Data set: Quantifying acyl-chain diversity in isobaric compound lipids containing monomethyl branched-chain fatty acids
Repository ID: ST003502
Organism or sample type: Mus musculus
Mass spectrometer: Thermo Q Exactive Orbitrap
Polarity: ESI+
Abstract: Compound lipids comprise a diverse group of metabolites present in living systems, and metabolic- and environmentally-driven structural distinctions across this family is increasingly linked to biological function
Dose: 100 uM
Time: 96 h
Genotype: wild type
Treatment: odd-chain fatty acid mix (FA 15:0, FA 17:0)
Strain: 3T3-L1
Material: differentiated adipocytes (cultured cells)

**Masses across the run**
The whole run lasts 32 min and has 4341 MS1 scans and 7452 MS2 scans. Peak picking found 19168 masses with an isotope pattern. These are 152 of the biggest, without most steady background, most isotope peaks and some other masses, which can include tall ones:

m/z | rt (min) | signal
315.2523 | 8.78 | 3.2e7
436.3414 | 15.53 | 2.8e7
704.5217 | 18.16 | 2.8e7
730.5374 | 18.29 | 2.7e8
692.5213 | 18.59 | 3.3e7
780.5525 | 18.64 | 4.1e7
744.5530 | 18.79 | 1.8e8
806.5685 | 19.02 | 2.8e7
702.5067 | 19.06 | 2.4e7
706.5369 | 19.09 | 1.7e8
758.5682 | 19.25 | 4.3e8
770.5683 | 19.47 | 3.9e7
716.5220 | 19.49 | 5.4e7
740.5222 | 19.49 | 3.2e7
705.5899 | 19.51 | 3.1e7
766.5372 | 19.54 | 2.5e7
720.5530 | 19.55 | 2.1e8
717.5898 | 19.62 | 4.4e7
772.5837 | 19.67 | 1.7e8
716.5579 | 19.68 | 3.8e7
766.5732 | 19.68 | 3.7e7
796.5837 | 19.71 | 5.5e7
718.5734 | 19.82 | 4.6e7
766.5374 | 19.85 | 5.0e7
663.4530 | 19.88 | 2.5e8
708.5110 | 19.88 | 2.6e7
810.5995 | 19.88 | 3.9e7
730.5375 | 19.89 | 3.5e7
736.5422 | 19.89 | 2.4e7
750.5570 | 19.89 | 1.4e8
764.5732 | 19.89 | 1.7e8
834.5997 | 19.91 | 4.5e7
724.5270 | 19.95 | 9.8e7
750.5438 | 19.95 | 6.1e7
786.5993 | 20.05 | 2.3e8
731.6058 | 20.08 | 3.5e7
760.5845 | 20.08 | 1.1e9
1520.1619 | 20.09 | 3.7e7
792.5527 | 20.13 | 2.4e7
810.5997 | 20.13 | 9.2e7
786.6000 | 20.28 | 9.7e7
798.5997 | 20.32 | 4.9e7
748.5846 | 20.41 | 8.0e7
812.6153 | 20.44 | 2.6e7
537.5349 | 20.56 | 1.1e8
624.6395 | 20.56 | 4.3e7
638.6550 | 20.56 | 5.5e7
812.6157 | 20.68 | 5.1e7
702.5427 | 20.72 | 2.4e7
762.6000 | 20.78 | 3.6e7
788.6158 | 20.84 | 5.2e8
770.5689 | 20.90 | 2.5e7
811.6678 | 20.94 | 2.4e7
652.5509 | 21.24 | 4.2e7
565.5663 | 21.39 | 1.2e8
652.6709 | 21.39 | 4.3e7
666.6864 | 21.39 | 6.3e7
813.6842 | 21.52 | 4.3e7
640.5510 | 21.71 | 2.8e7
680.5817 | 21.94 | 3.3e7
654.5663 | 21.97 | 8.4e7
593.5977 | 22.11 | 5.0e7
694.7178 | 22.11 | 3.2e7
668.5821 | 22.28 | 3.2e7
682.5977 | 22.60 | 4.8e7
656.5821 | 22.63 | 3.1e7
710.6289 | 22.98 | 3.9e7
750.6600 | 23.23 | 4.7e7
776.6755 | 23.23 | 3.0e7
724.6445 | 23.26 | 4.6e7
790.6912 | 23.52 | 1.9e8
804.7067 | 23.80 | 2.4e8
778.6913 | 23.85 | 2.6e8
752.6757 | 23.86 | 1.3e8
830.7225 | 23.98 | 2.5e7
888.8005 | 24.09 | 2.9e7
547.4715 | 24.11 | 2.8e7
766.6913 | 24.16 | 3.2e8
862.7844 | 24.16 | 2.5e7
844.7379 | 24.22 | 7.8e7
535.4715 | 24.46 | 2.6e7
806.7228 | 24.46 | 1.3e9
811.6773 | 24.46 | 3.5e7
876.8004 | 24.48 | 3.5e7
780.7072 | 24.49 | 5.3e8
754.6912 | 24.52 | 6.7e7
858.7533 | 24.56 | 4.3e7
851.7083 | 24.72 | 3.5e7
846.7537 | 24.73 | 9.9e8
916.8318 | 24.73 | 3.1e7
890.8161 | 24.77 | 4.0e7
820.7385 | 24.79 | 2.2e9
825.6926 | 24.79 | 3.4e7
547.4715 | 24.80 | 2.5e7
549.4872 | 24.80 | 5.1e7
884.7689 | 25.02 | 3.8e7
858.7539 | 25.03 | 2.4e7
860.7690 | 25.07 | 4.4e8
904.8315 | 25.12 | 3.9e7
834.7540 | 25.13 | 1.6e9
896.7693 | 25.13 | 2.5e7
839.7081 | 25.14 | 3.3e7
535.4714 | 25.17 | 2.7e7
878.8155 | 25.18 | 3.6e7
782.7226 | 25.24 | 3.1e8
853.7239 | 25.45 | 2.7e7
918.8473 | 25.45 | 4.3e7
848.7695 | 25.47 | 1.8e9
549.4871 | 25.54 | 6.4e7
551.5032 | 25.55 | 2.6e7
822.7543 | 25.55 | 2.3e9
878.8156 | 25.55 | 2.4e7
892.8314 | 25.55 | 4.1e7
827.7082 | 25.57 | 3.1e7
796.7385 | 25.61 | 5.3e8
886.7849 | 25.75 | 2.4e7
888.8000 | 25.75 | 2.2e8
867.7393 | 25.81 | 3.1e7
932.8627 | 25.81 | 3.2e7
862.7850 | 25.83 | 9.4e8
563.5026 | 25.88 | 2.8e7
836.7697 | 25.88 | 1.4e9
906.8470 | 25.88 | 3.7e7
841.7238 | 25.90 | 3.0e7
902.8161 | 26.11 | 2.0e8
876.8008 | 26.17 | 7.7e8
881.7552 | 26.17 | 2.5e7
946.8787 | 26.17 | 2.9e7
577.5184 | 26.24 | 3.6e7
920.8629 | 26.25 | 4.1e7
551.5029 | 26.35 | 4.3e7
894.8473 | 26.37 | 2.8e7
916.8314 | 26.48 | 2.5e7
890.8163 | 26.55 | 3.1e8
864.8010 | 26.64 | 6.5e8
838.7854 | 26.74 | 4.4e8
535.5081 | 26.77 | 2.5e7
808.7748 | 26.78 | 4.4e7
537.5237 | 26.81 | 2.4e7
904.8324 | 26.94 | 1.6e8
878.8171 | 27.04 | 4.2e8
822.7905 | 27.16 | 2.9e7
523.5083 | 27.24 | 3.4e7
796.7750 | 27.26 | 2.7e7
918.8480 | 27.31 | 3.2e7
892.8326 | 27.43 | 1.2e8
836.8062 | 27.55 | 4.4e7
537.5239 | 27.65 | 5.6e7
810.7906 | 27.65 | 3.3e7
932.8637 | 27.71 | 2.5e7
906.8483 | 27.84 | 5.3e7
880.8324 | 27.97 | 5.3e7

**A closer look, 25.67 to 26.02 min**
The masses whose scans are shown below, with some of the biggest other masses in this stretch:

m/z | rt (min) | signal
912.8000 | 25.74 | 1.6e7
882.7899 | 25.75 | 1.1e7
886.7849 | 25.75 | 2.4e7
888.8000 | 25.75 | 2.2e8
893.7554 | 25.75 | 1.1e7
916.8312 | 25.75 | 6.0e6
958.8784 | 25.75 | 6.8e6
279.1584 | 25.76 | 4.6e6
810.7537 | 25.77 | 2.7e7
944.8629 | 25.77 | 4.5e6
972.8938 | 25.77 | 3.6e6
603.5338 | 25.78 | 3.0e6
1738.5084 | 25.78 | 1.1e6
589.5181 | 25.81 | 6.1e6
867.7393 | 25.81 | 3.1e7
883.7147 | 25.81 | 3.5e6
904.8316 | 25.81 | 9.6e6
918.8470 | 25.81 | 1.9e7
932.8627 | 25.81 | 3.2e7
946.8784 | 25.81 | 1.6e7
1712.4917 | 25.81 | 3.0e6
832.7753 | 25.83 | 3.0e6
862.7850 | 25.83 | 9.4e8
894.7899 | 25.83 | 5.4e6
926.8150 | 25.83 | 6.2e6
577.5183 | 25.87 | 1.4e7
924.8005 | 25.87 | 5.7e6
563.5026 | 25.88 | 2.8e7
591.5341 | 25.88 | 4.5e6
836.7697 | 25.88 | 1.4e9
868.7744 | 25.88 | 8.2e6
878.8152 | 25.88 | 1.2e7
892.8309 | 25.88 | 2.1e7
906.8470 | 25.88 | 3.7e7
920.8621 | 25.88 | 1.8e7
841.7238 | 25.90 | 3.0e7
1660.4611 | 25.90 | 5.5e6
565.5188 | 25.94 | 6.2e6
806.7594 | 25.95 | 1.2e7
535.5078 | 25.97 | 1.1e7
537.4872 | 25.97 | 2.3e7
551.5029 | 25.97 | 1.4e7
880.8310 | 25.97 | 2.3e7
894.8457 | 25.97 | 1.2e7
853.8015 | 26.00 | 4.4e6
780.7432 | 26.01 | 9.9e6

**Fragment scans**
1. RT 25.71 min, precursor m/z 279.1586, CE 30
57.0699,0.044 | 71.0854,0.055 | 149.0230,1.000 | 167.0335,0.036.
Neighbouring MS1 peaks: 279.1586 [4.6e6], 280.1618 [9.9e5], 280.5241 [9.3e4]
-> Tentatively MEHP, CCCCC(CC)COC(=O)c1ccccc1C(=O)O (C16H22O4, [M+H]+). Likely class: Benzene and substituted derivatives.
Peak assignments:
- 149.0230: C8H5O3+
- 71.0854: C5H11+
- 57.0699: C4H9+
Candidates for C16H22O4 [M+H]+, with the chance of each:
- MEHP, CCCCC(CC)COC(=O)c1ccccc1C(=O)O (0.66)
- Octyl hydrogen phthalate, CCCCCCCCOC(=O)c1ccccc1C(=O)O (0.04)
- not listed (0.30)

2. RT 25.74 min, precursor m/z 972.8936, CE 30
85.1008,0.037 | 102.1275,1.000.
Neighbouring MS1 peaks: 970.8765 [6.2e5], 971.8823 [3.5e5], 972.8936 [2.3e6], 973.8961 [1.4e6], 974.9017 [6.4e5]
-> Tentative composition C62H118NO6+. Likely class: Glycerolipids.

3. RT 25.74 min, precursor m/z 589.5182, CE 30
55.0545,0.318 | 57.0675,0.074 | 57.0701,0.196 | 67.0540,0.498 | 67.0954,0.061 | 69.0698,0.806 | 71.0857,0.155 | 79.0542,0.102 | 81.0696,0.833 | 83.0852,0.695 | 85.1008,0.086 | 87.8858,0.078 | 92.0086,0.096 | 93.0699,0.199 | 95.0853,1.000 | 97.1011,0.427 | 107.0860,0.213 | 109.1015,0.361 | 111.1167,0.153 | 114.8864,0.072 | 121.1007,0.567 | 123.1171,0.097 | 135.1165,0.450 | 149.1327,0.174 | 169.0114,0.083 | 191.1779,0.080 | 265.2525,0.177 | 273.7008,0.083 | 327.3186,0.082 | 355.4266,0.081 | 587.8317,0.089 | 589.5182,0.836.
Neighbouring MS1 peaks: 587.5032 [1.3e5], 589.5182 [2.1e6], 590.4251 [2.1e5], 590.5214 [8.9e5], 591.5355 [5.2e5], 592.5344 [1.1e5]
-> Composition C38H69O4+; not identified further. Likely class: Glycerolipids.
Peak assignments:
- 589.5182: C38H69O4+ (precursor)
- 265.2525: C18H33O+
- 149.1327: C11H17+
- 135.1165: C10H15+
- 123.1171: C9H15+
- 121.1007: C9H13+
- 111.1167: C8H15+
- 109.1015: C8H13+
- 107.0860: C8H11+
- 97.1011: C7H13+
- 95.0853: C7H11+
- 93.0699: C7H9+
- 85.1008: C6H13+
- 83.0852: C6H11+
- 81.0696: C6H9+
- 79.0542: C6H7+
- 71.0857: C5H11+
- 69.0698: C5H9+
- 67.0540: C5H7+
- 57.0701: C4H9+
- 55.0545: C4H7+

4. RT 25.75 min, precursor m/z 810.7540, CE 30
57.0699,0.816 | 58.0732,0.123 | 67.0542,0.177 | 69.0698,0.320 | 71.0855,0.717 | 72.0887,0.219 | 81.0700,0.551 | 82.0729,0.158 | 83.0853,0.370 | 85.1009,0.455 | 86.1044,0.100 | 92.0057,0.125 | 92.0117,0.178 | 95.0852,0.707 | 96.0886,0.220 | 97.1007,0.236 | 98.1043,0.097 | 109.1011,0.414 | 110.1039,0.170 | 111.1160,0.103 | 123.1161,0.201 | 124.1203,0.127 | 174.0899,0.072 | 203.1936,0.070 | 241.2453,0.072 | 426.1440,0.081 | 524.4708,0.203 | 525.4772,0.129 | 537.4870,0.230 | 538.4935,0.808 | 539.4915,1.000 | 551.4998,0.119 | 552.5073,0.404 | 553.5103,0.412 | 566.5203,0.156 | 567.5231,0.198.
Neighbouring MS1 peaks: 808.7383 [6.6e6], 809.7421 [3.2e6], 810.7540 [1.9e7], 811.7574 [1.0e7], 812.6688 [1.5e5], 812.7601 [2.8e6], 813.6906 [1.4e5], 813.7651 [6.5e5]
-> Composition C50H100NO6+; not identified further. Likely class: Glycerolipids.
Peak assignments:
- 537.4870: C34H65O4+
- 123.1161: C9H15+
- 111.1160: C8H15+
- 109.1011: C8H13+
- 97.1007: C7H13+
- 95.0852: C7H11+
- 85.1009: C6H13+
- 83.0853: C6H11+
- 81.0700: C6H9+
- 71.0855: C5H11+
- 69.0698: C5H9+
- 67.0542: C5H7+
- 57.0699: C4H9+

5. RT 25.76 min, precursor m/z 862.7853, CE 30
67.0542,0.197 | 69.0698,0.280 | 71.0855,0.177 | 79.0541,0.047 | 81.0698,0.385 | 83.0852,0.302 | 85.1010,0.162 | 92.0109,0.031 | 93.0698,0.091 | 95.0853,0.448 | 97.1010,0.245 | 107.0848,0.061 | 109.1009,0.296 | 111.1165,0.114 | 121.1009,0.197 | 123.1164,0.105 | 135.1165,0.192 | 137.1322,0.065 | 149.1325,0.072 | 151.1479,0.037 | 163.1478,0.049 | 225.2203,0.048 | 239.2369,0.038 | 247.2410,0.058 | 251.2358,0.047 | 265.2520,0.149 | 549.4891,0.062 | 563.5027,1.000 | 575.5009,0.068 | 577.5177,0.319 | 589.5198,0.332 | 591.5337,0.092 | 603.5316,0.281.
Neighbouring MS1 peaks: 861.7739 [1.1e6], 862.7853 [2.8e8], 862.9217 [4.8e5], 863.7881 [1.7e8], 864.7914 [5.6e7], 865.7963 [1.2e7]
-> Level 3: TG 51:2 | C54H100O6 | [M+NH4]+.
Peak assignments:
- 603.5316: C39H71O4+
- 591.5337: C38H71O4+
- 577.5177: C37H69O4+
- 575.5009: C37H67O4+
- 563.5027: C36H67O4+
- 265.2520: C18H33O+
- 251.2358: C17H31O+
- 247.2410: C18H31+
- 225.2203: C15H29O+
- 163.1478: C12H19+
- 149.1325: C11H17+
- 137.1322: C10H17+
- 135.1165: C10H15+
- 123.1164: C9H15+
- 121.1009: C9H13+
- 111.1165: C8H15+
- 109.1009: C8H13+
- 107.0848: C8H11+
- 97.1010: C7H13+
- 95.0853: C7H11+
- 93.0698: C7H9+
- 85.1010: C6H13+
- 83.0852: C6H11+
- 81.0698: C6H9+
- 79.0541: C6H7+
- 71.0855: C5H11+
- 69.0698: C5H9+
- 67.0542: C5H7+

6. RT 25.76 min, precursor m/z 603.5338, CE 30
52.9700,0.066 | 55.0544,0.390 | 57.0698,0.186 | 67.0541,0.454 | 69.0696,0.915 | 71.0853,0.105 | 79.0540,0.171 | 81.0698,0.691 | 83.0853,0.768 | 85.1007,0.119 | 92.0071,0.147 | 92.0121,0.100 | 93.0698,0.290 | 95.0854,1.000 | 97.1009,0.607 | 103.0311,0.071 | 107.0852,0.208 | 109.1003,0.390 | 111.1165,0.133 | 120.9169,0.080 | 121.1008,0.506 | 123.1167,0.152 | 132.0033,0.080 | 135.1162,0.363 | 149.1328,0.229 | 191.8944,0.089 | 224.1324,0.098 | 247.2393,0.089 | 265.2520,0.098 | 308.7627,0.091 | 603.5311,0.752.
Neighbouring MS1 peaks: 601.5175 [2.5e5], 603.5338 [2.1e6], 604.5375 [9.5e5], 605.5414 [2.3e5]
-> Ion C39H71O4+, likely [M+H-H2O]+ of C39H72O5; structure open. Likely class: Glycerolipids.
Peak assignments:
- 603.5311: C39H71O4+ (precursor)
- 265.2520: C18H33O+
- 149.1328: C11H17+
- 135.1162: C10H15+
- 123.1167: C9H15+
- 121.1008: C9H13+
- 111.1165: C8H15+
- 109.1003: C8H13+
- 107.0852: C8H11+
- 97.1009: C7H13+
- 95.0854: C7H11+
- 93.0698: C7H9+
- 85.1007: C6H13+
- 83.0853: C6H11+
- 81.0698: C6H9+
- 79.0540: C6H7+
- 71.0853: C5H11+
- 69.0696: C5H9+
- 67.0541: C5H7+
- 57.0698: C4H9+
- 55.0544: C4H7+

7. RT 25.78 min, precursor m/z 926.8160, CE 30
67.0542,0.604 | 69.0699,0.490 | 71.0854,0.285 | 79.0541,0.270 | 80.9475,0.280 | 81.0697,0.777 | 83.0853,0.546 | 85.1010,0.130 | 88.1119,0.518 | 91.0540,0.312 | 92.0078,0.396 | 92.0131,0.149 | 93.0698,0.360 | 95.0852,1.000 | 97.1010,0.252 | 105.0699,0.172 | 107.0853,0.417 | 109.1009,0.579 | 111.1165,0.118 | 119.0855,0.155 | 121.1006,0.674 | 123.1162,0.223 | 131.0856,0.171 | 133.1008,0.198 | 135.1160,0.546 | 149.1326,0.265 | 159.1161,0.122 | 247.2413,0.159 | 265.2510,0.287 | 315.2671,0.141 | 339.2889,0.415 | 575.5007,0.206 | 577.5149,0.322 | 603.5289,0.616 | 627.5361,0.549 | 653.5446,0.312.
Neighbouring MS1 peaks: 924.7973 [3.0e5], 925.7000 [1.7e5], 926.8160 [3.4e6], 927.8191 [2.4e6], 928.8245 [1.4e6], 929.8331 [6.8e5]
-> Tentative composition C57H109NNaO6+. Another ion of the same compound would help confirm this.
Peak assignments:
- 653.5446: C41H74NaO4+
- 603.5289: C37H72NaO4+
- 577.5149: C35H70NaO4+
- 339.2889: C21H39O3+
- 315.2671: C22H35O+
- 265.2510: C18H33O+
- 247.2413: C18H31+
- 159.1161: C12H15+
- 149.1326: C11H17+
- 135.1160: C10H15+
- 133.1008: C10H13+
- 131.0856: C10H11+
- 123.1162: C9H15+
- 121.1006: C9H13+
- 119.0855: C9H11+
- 111.1165: C8H15+
- 109.1009: C8H13+
- 107.0853: C8H11+
- 105.0699: C8H9+
- 97.1010: C7H13+
- 95.0852: C7H11+
- 93.0698: C7H9+
- 91.0540: C7H7+
- 88.1119: C5H14N+
- 85.1010: C6H13+
- 83.0853: C6H11+
- 81.0697: C6H9+
- 79.0541: C6H7+
- 71.0854: C5H11+
- 69.0699: C5H9+
- 67.0542: C5H7+

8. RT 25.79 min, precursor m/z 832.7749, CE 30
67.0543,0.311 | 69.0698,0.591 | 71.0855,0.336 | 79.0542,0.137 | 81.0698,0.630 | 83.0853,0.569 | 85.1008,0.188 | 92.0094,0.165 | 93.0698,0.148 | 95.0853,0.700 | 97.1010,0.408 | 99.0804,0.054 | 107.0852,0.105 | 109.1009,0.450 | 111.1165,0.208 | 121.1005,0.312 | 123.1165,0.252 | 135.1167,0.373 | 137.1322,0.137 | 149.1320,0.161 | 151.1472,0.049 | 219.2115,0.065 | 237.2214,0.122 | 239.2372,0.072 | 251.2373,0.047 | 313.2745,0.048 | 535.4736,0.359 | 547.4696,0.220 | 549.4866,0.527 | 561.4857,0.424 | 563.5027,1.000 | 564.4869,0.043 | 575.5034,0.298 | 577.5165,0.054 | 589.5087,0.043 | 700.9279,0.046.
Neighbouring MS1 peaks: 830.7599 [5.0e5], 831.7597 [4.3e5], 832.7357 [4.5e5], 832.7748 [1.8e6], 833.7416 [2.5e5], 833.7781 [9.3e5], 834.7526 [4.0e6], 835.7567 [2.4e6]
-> Ion C53H102NO5+, likely [M+NH4]+ of C53H98O5; structure open. Likely class: Glycerolipids.
Peak assignments:
- 577.5165: C37H69O4+
- 575.5034: C37H67O4+
- 563.5027: C36H67O4+
- 561.4857: C36H65O4+
- 549.4866: C35H65O4+
- 547.4696: C35H63O4+
- 251.2373: C17H31O+
- 239.2372: C16H31O+
- 237.2214: C16H29O+
- 151.1472: C11H19+
- 149.1320: C11H17+
- 137.1322: C10H17+
- 135.1167: C10H15+
- 123.1165: C9H15+
- 121.1005: C9H13+
- 111.1165: C8H15+
- 109.1009: C8H13+
- 107.0852: C8H11+
- 99.0804: C6H11O+
- 97.1010: C7H13+
- 95.0853: C7H11+
- 93.0698: C7H9+
- 85.1008: C6H13+
- 83.0853: C6H11+
- 81.0698: C6H9+
- 79.0542: C6H7+
- 71.0855: C5H11+
- 69.0698: C5H9+
- 67.0543: C5H7+

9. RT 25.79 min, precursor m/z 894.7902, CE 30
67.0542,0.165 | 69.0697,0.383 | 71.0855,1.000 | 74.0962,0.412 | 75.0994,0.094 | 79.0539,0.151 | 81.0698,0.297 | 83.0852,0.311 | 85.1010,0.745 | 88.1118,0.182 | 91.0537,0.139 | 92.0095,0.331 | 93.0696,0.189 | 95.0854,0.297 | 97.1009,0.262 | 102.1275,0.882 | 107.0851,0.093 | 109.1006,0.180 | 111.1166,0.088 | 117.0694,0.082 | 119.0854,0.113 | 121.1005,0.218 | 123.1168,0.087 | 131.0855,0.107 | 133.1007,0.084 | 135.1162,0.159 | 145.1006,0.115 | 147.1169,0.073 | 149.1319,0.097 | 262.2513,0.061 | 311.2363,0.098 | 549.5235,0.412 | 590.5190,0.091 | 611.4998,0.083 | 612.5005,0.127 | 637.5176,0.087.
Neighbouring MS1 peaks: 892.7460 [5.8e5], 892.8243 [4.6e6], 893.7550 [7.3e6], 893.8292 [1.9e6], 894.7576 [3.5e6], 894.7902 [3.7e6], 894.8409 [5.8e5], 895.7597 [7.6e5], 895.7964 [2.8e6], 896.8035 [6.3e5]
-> Composition C58H104NO5+; not identified further. Another ion of the same compound would help confirm this.
Peak assignments:
- 637.5176: C42H69O4+
- 611.4998: C40H67O4+
- 549.5235: C36H69O3+
- 311.2363: C22H31O+
- 149.1319: C11H17+
- 147.1169: C11H15+
- 145.1006: C11H13+
- 135.1162: C10H15+
- 133.1007: C10H13+
- 131.0855: C10H11+
- 123.1168: C9H15+
- 121.1005: C9H13+
- 119.0854: C9H11+
- 117.0694: C9H9+
- 111.1166: C8H15+
- 109.1006: C8H13+
- 107.0851: C8H11+
- 102.1275: C6H16N+
- 97.1009: C7H13+
- 95.0854: C7H11+
- 93.0696: C7H9+
- 91.0537: C7H7+
- 88.1118: C5H14N+
- 85.1010: C6H13+
- 83.0852: C6H11+
- 81.0698: C6H9+
- 79.0539: C6H7+
- 74.0962: C4H12N+
- 71.0855: C5H11+
- 69.0697: C5H9+
- 67.0542: C5H7+

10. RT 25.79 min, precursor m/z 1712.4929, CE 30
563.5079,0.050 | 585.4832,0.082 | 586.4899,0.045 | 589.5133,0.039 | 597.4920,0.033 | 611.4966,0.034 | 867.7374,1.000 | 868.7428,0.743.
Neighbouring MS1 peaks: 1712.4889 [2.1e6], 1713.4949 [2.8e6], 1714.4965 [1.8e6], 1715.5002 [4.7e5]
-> Comes out with scan 5, and together they fit one molecule, C54H100O6, as [M+NH4]+ there and [2M+Na]+ here. That would make the ion C108H200NaO12+.

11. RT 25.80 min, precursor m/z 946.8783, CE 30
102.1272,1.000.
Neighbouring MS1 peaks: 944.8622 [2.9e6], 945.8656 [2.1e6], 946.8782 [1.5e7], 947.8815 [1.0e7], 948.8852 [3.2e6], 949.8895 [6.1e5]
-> Tentative composition C60H116NO6+.

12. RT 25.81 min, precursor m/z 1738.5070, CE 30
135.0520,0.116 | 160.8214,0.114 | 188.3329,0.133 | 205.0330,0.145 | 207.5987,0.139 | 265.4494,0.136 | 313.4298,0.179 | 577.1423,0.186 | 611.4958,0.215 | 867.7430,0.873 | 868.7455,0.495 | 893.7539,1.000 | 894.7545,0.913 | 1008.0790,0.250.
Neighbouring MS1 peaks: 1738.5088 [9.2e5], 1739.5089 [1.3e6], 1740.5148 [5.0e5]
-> Tentative composition C112H201O12+. Another ion of the same compound would help confirm this. Much of the strong signal is not assigned to this ion.

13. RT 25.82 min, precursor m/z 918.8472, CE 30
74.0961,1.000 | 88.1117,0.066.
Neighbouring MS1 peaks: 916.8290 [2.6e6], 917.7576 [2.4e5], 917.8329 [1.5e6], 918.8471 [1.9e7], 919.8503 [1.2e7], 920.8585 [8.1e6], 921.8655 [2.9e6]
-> Tentative composition C58H112NO6+.

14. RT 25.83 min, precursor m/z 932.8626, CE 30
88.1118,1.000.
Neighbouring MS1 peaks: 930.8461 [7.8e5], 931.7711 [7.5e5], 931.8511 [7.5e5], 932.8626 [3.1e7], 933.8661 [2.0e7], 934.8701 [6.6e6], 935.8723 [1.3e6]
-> Tentative composition C59H114NO6+.

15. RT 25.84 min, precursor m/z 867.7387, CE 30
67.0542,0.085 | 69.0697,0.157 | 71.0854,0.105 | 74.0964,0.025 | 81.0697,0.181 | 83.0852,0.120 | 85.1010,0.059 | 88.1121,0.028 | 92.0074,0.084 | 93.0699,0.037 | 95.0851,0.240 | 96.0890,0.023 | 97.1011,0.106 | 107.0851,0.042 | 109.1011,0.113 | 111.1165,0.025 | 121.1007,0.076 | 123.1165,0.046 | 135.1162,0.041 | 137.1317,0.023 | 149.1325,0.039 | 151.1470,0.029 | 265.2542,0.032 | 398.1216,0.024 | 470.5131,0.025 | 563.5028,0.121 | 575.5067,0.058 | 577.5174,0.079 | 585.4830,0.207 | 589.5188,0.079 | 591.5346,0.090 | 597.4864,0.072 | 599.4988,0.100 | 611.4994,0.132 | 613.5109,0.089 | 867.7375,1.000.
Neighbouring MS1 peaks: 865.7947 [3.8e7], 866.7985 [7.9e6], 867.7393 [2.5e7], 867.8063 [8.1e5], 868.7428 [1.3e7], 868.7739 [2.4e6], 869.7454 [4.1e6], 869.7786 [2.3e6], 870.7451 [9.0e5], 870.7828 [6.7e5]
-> Comes out with scan 5, and the two masses fit one molecule, C54H100O6, as [M+NH4]+ there and [M+Na]+ here. The ion is then C54H100NaO6+.
Peak assignments:
- 867.7375: C54H100NaO6+ (precursor)
- 611.4994: C38H68NaO4+
- 599.4988: C37H68NaO4+
- 591.5346: C38H71O4+
- 589.5188: C38H69O4+
- 585.4830: C36H66NaO4+
- 577.5174: C37H69O4+
- 563.5028: C36H67O4+
- 151.1470: C11H19+
- 149.1325: C11H17+
- 137.1317: C10H17+
- 135.1162: C10H15+
- 123.1165: C9H15+
- 121.1007: C9H13+
- 111.1165: C8H15+
- 109.1011: C8H13+
- 107.0851: C8H11+
- 97.1011: C7H13+
- 95.0851: C7H11+
- 93.0699: C7H9+
- 85.1010: C6H13+
- 83.0852: C6H11+
- 81.0697: C6H9+
- 71.0854: C5H11+
- 69.0697: C5H9+
- 67.0542: C5H7+

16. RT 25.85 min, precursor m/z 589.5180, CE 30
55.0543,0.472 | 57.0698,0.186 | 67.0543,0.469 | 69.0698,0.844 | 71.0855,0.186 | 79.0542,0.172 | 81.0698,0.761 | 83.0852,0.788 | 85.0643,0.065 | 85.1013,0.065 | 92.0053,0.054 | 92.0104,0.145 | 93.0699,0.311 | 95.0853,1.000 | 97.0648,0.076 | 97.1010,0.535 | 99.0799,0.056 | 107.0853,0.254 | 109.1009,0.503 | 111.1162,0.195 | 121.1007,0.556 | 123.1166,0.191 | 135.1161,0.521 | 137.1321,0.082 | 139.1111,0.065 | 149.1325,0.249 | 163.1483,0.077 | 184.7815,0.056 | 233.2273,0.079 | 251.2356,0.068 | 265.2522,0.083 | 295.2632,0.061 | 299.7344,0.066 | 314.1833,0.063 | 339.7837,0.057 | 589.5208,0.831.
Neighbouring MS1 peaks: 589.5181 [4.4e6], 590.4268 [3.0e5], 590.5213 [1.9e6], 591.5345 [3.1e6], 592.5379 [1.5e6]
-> Composition C38H69O4+; not identified further. Likely class: Glycerolipids.
Peak assignments:
- 589.5208: C38H69O4+ (precursor)
- 295.2632: C19H35O2+
- 265.2522: C18H33O+
- 251.2356: C17H31O+
- 163.1483: C12H19+
- 149.1325: C11H17+
- 139.1111: C9H15O+
- 137.1321: C10H17+
- 135.1161: C10H15+
- 123.1166: C9H15+
- 121.1007: C9H13+
- 111.1162: C8H15+
- 109.1009: C8H13+
- 107.0853: C8H11+
- 99.0799: C6H11O+
- 97.1010: C7H13+
- 97.0648: C6H9O+
- 95.0853: C7H11+
- 93.0699: C7H9+
- 85.1013: C6H13+
- 85.0643: C5H9O+
- 83.0852: C6H11+
- 81.0698: C6H9+
- 79.0542: C6H7+
- 71.0855: C5H11+
- 69.0698: C5H9+
- 67.0543: C5H7+
- 57.0698: C4H9+
- 55.0543: C4H7+

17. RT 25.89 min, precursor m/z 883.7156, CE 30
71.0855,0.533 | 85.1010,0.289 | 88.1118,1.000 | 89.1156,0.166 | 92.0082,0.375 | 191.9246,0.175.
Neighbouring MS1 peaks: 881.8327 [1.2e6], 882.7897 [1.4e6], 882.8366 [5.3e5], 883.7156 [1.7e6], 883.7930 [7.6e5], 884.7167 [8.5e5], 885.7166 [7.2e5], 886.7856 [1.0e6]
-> Elutes with scan 5, and together they fit one molecule, C54H100O6, as [M+NH4]+ there and [M+K]+ here. The ion is then C54H100KO6+.

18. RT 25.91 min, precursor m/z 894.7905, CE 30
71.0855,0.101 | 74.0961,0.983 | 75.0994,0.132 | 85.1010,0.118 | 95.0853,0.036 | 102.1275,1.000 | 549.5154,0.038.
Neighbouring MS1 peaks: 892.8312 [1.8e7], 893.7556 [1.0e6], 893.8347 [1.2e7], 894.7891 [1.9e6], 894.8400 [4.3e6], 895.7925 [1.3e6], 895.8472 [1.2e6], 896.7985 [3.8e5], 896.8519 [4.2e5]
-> Tentative composition C58H104NO5+. Another ion of the same compound would help confirm this. The spectrum may be mixed.
Peak assignments:
- 102.1275: C6H16N+
- 85.1010: C6H13+
- 74.0961: C4H12N+
- 71.0855: C5H11+

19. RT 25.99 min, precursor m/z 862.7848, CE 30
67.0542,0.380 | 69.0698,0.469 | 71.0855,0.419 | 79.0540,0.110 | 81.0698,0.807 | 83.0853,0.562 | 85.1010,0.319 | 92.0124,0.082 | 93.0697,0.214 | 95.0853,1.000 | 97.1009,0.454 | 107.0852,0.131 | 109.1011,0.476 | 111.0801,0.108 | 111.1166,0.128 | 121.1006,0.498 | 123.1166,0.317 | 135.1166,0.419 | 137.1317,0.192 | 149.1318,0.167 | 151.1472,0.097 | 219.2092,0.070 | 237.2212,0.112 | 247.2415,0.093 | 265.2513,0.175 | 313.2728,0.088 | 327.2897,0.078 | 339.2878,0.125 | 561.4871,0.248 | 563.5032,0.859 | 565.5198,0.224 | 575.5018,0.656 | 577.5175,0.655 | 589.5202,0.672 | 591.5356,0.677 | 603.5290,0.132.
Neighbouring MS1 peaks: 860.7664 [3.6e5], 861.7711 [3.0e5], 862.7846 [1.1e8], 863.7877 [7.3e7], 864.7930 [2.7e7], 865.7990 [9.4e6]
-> Lipid: TG 51:2 (C54H100O6, [M+NH4]+).
Peak assignments:
- 577.5175: C37H69O4+
- 575.5018: C37H67O4+
- 563.5032: C36H67O4+
- 561.4871: C36H65O4+
- 339.2878: C21H39O3+
- 327.2897: C20H39O3+
- 313.2728: C19H37O3+
- 265.2513: C18H33O+
- 247.2415: C18H31+
- 237.2212: C16H29O+
- 219.2092: C16H27+
- 151.1472: C11H19+
- 149.1318: C11H17+
- 137.1317: C10H17+
- 135.1166: C10H15+
- 123.1166: C9H15+
- 121.1006: C9H13+
- 111.1166: C8H15+
- 111.0801: C7H11O+
- 109.1011: C8H13+
- 107.0852: C8H11+
- 97.1009: C7H13+
- 95.0853: C7H11+
- 93.0697: C7H9+
- 85.1010: C6H13+
- 83.0853: C6H11+
- 81.0698: C6H9+
- 79.0540: C6H7+
- 71.0855: C5H11+
- 69.0698: C5H9+
- 67.0542: C5H7+

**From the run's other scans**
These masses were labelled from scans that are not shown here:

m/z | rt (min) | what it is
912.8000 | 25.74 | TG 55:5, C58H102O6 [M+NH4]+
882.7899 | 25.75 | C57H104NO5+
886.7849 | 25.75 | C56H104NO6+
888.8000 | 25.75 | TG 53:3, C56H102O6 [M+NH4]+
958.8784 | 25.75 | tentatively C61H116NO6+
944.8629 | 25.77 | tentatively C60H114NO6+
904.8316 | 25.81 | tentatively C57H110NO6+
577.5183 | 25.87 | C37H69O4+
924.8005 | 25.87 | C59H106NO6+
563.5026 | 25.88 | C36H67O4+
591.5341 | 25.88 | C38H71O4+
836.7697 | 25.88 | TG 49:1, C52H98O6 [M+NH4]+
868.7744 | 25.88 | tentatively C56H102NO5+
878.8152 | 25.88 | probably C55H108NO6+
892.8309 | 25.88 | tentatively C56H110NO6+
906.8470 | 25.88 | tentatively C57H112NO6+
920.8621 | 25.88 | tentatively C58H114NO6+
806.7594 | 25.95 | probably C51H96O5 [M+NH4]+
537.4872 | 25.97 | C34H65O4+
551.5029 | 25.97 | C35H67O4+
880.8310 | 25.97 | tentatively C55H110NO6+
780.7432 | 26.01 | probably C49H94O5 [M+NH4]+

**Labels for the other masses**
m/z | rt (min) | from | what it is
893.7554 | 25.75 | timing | probably [M+Na]+ of the molecule that gives 888.8000 (TG 53:3)
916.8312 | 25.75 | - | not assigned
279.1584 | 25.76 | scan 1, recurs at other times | tentatively MEHP, C16H22O4 [M+H]+, usually a lab contaminant (perhaps background, or a peak's tail)
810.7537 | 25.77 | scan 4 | C50H100NO6+
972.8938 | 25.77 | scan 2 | tentatively C62H118NO6+
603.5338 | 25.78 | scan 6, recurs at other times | probably C39H72O5 [M+H-H2O]+ (perhaps background, or a peak's tail)
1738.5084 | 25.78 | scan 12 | tentatively C112H201O12+ (the spectrum may be mixed)
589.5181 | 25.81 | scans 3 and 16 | C38H69O4+
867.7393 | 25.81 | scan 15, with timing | probably [M+Na]+ of the molecule that gives 862.7850 (TG 51:2)
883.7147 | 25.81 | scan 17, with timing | probably [M+K]+ of the molecule that gives 862.7850 (TG 51:2)
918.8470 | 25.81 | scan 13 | tentatively C58H112NO6+
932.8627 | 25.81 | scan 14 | tentatively C59H114NO6+
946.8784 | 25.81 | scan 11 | tentatively C60H116NO6+
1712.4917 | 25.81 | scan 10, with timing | probably [2M+Na]+ of the molecule that gives 862.7850 (TG 51:2)
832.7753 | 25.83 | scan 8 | probably C53H98O5 [M+NH4]+
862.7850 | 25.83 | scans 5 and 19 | TG 51:2, C54H100O6 [M+NH4]+
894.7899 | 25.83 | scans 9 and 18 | probably C58H104NO5+
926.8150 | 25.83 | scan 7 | tentatively C57H109NNaO6+
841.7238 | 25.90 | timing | probably [M+Na]+ of the molecule that gives 836.7697 (TG 49:1)
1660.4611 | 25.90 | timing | probably [2M+Na]+ of the molecule that gives 836.7697 (TG 49:1)
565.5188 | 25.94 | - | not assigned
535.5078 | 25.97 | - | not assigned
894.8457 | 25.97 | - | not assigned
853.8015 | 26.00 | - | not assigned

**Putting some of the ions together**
- At 25.75 min, 2 masses probably come from one molecule, TG 53:3 (C56H102O6): 888.8000 [M+NH4]+ and 893.7554 [M+Na]+.
- At 25.83 min, 4 masses probably come from one molecule, TG 51:2 (C54H100O6): 862.7850 [M+NH4]+, 867.7393 [M+Na]+, 883.7147 [M+K]+ and 1712.4917 [2M+Na]+.
- At 25.88 min, 3 masses probably come from one molecule, TG 49:1 (C52H98O6): 836.7697 [M+NH4]+, 841.7238 [M+Na]+ and 1660.4611 [2M+Na]+.